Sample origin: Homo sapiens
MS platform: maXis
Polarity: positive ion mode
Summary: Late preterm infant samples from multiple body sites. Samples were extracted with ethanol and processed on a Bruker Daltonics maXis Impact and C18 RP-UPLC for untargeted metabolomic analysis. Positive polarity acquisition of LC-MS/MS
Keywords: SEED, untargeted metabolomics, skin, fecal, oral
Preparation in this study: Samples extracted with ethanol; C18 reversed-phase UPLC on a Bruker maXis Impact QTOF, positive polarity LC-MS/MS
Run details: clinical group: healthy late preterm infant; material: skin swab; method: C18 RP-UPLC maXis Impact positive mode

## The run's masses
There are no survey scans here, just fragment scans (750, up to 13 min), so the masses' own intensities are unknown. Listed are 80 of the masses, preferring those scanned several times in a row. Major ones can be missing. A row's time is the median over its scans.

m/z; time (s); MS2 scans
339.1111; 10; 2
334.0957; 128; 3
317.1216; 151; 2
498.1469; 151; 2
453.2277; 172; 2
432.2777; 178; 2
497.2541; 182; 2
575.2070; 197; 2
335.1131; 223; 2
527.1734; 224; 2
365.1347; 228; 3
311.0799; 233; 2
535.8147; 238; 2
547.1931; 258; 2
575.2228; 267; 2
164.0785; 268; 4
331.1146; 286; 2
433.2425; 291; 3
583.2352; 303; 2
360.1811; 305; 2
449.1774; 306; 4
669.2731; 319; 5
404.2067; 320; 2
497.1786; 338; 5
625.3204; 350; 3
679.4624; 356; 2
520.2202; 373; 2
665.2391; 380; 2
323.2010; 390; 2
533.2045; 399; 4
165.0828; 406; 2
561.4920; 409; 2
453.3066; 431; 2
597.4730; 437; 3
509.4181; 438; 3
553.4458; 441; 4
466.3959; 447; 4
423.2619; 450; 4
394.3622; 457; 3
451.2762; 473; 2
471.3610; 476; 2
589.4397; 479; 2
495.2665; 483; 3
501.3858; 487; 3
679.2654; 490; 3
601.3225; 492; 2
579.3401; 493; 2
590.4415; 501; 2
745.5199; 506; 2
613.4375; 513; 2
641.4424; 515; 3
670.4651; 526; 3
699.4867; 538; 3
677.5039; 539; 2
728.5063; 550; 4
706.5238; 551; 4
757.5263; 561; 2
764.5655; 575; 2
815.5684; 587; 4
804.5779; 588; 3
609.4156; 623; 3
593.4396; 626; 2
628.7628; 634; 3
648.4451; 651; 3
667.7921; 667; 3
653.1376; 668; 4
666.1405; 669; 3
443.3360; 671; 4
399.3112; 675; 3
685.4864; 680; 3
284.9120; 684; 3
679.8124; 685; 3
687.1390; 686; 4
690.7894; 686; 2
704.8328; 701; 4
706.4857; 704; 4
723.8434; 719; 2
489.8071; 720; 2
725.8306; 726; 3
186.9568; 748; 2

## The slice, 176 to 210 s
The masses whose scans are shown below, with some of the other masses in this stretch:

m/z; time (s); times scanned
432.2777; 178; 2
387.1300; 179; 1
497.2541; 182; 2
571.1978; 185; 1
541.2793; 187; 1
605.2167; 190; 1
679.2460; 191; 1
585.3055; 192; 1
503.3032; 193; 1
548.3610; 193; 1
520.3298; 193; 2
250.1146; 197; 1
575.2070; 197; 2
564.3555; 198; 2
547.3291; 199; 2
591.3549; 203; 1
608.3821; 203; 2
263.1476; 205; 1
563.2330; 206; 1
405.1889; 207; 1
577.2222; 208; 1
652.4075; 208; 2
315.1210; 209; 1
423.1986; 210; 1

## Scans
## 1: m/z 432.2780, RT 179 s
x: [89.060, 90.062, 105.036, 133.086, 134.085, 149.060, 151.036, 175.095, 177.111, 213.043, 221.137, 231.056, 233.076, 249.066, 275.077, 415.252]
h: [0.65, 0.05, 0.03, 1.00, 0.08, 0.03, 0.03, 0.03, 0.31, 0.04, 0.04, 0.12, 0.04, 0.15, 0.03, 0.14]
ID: Likely Nonaethylene glycol, OCCOCCOCCOCCOCCOCCOCCOCCOCCO (C18H38O10, [M+NH4]+). Estimated probability 0.78. Likely class: Organooxygen compounds.
Assigned peaks:
  415.252: C18H39O10+ (loss of NH3)
  221.137: C10H21O5+ (piece *CCOCCOCCOCCOCCO)
  177.111: C8H17O4+ (piece *CCOCCOCCOCCO)
  133.086: C6H13O3+ (piece *CCOCCOCCO)
  89.060: C4H9O2+ (piece *CCOCCO)
Structure candidates for C18H38O10 [M+NH4]+, most likely first:
  Nonaethylene glycol, OCCOCCOCCOCCOCCOCCOCCOCCOCCO (78%)
  other (22%)

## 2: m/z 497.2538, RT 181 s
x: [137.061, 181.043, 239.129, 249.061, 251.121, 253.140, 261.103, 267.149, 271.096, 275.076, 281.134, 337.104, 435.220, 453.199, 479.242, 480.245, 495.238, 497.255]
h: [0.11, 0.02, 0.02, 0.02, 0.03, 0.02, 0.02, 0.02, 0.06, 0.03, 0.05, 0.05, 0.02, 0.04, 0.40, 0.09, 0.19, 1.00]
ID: Precursor loses H2O to 479.242. Tentative formulas, best first: C24H37N2O9+, score 0.10.

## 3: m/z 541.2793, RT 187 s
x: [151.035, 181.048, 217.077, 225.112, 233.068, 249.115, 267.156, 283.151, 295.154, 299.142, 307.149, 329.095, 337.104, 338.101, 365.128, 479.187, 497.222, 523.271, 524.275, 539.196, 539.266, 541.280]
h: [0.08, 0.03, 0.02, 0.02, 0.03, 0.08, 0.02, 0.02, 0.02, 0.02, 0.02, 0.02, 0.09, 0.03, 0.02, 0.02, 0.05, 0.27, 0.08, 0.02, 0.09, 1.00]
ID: Precursor loses H2O to 523.271. Tentative formulas, best first: C30H36F3N4O2+, score 0.12; C26H41N2O10+, score 0.09.

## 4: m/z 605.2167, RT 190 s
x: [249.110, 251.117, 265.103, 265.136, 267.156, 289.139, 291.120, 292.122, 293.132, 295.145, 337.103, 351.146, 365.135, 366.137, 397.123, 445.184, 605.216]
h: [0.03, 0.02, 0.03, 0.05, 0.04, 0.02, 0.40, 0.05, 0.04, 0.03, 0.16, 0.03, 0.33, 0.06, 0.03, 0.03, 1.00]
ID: [M+Na]+ of C28H38O13; probably Lyoniresinol 9'-glucoside, COc1cc(C2c3c(cc(OC)c(O)c3OC)CC(CO)C2COC2OC(CO)C(O)C(O)C2O)cc(OC)c1O or a near isomer. Estimated probability 0.73. Likely class: Lignan glycosides.
Assigned peaks:
  605.216: precursor
  397.123: C20H22NaO7+
  365.135: C20H22NaO5+
  351.146: C18H23O7+
  337.103: C18H18NaO5+
  289.139: C15H22NaO4+
  267.156: C13H24NaO4+

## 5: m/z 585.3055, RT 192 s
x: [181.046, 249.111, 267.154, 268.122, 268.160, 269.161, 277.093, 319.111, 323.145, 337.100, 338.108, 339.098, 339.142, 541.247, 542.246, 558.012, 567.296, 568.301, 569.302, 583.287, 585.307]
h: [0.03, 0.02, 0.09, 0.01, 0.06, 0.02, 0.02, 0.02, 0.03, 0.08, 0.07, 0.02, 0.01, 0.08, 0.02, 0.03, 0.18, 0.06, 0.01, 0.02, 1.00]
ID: Precursor loses H2O to 567.296. Tentative formulas, best first: C28H45N2O11+, score 0.10.

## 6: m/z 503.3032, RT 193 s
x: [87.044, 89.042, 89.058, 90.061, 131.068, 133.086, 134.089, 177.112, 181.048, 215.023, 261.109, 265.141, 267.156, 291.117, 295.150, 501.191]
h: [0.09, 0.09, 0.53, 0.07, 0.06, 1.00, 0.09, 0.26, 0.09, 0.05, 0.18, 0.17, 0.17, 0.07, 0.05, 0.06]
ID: Likely undecaethylene glycol, OCCOCCOCCOCCOCCOCCOCCOCCOCCOCCOCCO (C22H46O12, [M+H]+). Estimated probability 0.78. Likely class: Organooxygen compounds. A better scan would help confirm this.
Assigned peaks:
  265.141: C15H21O4+
  177.112: C8H17O4+ (piece *CCOCCOCCOCCO)
  133.086: C6H13O3+ (piece *CCOCCOCCO)
  89.058: C4H9O2+ (piece *CCOCCO)
  87.044: C4H7O2+
Structure candidates for C22H46O12 [M+H]+, most likely first:
  undecaethylene glycol, OCCOCCOCCOCCOCCOCCOCCOCCOCCOCCOCCO (78%)
  other (22%)

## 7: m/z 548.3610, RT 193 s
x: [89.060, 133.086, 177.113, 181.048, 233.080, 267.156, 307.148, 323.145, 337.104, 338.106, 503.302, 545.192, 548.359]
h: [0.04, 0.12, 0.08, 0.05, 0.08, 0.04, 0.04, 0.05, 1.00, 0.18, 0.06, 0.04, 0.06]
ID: Ion formula C24H54NO12+; adduct and structure open. A better scan would help confirm this. Much of the strong signal is not assigned to this ion.

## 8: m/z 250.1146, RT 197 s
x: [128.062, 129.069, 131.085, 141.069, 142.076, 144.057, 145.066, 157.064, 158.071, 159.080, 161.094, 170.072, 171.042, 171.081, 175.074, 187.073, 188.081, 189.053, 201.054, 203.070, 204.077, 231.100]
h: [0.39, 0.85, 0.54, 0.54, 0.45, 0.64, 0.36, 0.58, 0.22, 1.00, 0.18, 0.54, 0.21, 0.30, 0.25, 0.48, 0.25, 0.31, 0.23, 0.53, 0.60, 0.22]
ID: Best ion formula, uncertain: C14H17O4+. The selected precursor is its M+1 isotope peak. Estimated probability 0.89.

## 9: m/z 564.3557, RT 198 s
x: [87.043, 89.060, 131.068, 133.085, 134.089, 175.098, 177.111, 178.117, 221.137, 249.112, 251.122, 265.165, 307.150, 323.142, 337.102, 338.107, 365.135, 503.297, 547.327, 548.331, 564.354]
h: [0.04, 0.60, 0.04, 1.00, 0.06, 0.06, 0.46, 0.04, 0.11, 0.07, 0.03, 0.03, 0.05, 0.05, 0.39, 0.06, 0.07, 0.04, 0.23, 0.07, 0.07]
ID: [M+NH4]+ of C24H50O13. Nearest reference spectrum dodecaethylene glycol, OCCOCCOCCOCCOCCOCCOCCOCCOCCOCCOCCOCCO; the fit is partial, so an isomer is as likely. Belongs to Organooxygen compounds.
Assigned peaks:
  564.354: precursor
  265.165: C12H25O6+
  221.137: C10H21O5+
  177.111: C8H17O4+
  175.098: C8H15O4+
  133.085: C6H13O3+
  89.060: C4H9O2+
  87.043: C4H7O2+

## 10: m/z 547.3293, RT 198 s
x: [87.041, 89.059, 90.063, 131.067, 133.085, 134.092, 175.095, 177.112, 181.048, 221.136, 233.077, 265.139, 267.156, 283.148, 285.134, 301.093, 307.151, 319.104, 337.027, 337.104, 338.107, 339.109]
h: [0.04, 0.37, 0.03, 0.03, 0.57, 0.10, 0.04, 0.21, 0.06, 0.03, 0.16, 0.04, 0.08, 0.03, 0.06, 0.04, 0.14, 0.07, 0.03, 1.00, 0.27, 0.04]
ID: Comes out with scan 9, and the two masses fit one molecule, C24H50O13, as [M+NH4]+ there and [M+H]+ here. The ion is then C24H51O13+.

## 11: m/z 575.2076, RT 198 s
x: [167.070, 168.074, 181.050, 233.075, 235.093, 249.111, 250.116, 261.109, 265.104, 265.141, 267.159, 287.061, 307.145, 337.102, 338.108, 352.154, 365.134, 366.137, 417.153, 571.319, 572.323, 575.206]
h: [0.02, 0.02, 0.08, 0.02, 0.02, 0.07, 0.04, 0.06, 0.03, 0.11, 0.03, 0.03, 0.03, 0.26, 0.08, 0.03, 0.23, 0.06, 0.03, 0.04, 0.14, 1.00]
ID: [M+Na]+ of C27H36O12; probably Lyoniside, COc1cc(C2c3c(cc(OC)c(O)c3OC)CC(CO)C2COC2OCC(O)C(O)C2O)cc(OC)c1O or a near isomer. A better scan would help confirm this. Estimated probability 0.73.
Assigned peaks:
  575.206: precursor
  365.134: C20H22NaO5+
  337.102: C18H18NaO5+
  287.061: C8H15O11+
  265.141: C13H22NaO4+
  261.109: C13H18NaO4+
  235.093: C11H16NaO4+
  181.050: C9H9O4+
  167.070: C9H11O3+
Structure candidates for C27H36O12 [M+Na]+, most likely first:
  Lyoniside, COc1cc(C2c3c(cc(OC)c(O)c3OC)CC(CO)C2COC2OCC(O)C(O)C2O)cc(OC)c1O (21%)
  COc1cc(C2c3c(cc(OC)c(OC4OCC(O)C(O)C4O)c3OC)CC(CO)C2CO)cc(OC)c1O (4%)
  other (75%)

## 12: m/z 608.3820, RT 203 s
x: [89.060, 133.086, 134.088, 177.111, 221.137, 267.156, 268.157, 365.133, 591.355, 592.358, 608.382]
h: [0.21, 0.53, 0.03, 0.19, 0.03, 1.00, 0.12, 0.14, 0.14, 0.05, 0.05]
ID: Ion formula C26H58NO14+; adduct and structure open. Estimated probability 1.00. Likely class: Organooxygen compounds.
Assigned peaks:
  608.382: precursor
  591.355: C26H55O14+ (loss of NH3)
  365.133: C11H25O13+
  177.111: C8H17O4+
  133.086: C6H13O3+
  89.060: C4H9O2+

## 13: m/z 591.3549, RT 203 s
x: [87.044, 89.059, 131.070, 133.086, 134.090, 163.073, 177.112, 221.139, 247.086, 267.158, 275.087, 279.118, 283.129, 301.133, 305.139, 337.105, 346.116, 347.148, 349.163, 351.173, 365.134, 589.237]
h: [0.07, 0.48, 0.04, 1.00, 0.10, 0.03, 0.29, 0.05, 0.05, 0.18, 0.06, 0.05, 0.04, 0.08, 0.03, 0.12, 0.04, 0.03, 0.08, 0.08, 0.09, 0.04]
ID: Tentative: HO-PEG13-OH (C26H54O14, [M+H]+), C(COCCOCCOCCOCCOCCOCCO)OCCOCCOCCOCCOCCOCCO, or a close isomer.
Assigned peaks:
  221.139: C10H21O5+
  177.112: C8H17O4+
  133.086: C6H13O3+
  131.070: C6H11O3+
  89.059: C4H9O2+
  87.044: C4H7O2+

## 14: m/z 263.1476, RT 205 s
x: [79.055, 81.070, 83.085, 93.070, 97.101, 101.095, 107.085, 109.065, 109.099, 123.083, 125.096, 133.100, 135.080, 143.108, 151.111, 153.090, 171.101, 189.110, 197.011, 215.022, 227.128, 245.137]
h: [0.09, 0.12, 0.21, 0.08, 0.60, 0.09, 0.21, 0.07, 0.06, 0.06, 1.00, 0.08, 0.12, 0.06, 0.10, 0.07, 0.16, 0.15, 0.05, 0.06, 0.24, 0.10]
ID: Tentative: MG 9:1;O2 (C12H22O6, [M+H]+). Belongs to monoacylglycerol.
Assigned peaks:
  245.137: C12H21O5+ (loss of H2O)
  227.128: C12H19O4+ (loss of 2 H2O)
  171.101: C9H15O3+ (loss of C3H8O3)
  153.090: C9H13O2+
  143.108: C8H15O2+
  135.080: C9H11O+
  125.096: C8H13O+
  107.085: C8H11+
  97.101: C7H13+
  93.070: C7H9+
  83.085: C6H11+
  81.070: C6H9+
  79.055: C6H7+

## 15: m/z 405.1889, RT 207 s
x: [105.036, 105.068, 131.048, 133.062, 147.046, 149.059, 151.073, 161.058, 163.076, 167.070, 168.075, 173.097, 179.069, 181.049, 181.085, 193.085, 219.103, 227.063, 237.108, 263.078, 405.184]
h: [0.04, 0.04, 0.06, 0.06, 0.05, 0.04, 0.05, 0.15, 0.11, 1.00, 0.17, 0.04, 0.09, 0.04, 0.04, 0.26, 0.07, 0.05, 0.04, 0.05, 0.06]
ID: Ion formula C22H29O7+; adduct and structure open. Estimated probability 1.00.
Assigned peaks:
  219.103: C13H15O3+
  193.085: C11H13O3+
  181.085: C10H13O3+
  181.049: C9H9O4+
  179.069: C10H11O3+
  173.097: C12H13O+
  167.070: C9H11O3+
  163.076: C10H11O2+
  161.058: C10H9O2+
  147.046: C9H7O2+
  131.048: C9H7O+

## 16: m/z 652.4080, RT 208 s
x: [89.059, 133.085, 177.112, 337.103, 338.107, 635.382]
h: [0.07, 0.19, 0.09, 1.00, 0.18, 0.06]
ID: Best ion formula, uncertain: C28H62NO15+.

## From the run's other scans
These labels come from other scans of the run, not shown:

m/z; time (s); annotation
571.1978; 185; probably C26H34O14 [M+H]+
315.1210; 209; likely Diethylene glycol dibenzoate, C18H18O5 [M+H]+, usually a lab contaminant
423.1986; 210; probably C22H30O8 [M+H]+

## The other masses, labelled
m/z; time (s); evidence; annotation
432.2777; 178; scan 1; likely Nonaethylene glycol, C18H38O10 [M+NH4]+, usually a lab contaminant
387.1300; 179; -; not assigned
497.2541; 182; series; probably a PEG-type polymer or detergent, in a series with steps of C2H4O
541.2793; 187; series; probably a PEG-type polymer or detergent, in a series with steps of C2H4O
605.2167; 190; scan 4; likely Lyoniresinol 9'-glucoside or an isomer, C28H38O13 [M+Na]+
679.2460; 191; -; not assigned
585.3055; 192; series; probably a PEG-type polymer or detergent, in a series with steps of C2H4O
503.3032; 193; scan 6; likely undecaethylene glycol, C22H46O12 [M+H]+, usually a lab contaminant
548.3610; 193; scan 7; probably C24H54NO12+ (the spectrum may be mixed)
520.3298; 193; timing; probably [M+NH4]+ of the molecule that gives 503.3032 (likely undecaethylene glycol), usually a lab contaminant
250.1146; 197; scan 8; perhaps an isotope peak of C14H17O4+
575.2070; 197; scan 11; likely Lyoniside or an isomer, C27H36O12 [M+Na]+
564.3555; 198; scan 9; tentatively dodecaethylene glycol or an isomer, C24H50O13 [M+NH4]+, usually a lab contaminant
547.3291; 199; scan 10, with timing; probably [M+H]+ of the molecule that gives 564.3555 (tentatively dodecaethylene glycol or an isomer), usually a lab contaminant
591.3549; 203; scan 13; tentatively HO-PEG13-OH or an isomer, C26H54O14 [M+H]+, usually a lab contaminant
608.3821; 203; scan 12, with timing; probably [M+NH4]+ of the molecule that gives 591.3549 (tentatively HO-PEG13-OH or an isomer), usually a lab contaminant
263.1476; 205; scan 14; tentatively MG 9:1;O2 or an isomer, C12H22O6 [M+H]+
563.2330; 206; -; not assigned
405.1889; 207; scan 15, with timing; probably [M+H-H2O]+ of the molecule that gives 423.1986 (C22H30O8)
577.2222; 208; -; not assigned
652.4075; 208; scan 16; tentatively C28H62NO15+

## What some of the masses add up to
- At 193 s, 2 masses probably come from one molecule, likely undecaethylene glycol (C22H46O12), usually a lab contaminant: 503.3032 [M+H]+ and 520.3298 [M+NH4]+.
- At 198 s, 2 masses probably come from one molecule, tentatively dodecaethylene glycol or an isomer (C24H50O13), usually a lab contaminant: 564.3555 [M+NH4]+ and 547.3291 [M+H]+.
- At 203 s, 2 masses probably come from one molecule, tentatively HO-PEG13-OH or an isomer (C26H54O14), usually a lab contaminant: 591.3549 [M+H]+ and 608.3821 [M+NH4]+.
- At 210 s, 2 masses probably come from one molecule, C22H30O8: 423.1986 [M+H]+ and 405.1889 [M+H-H2O]+.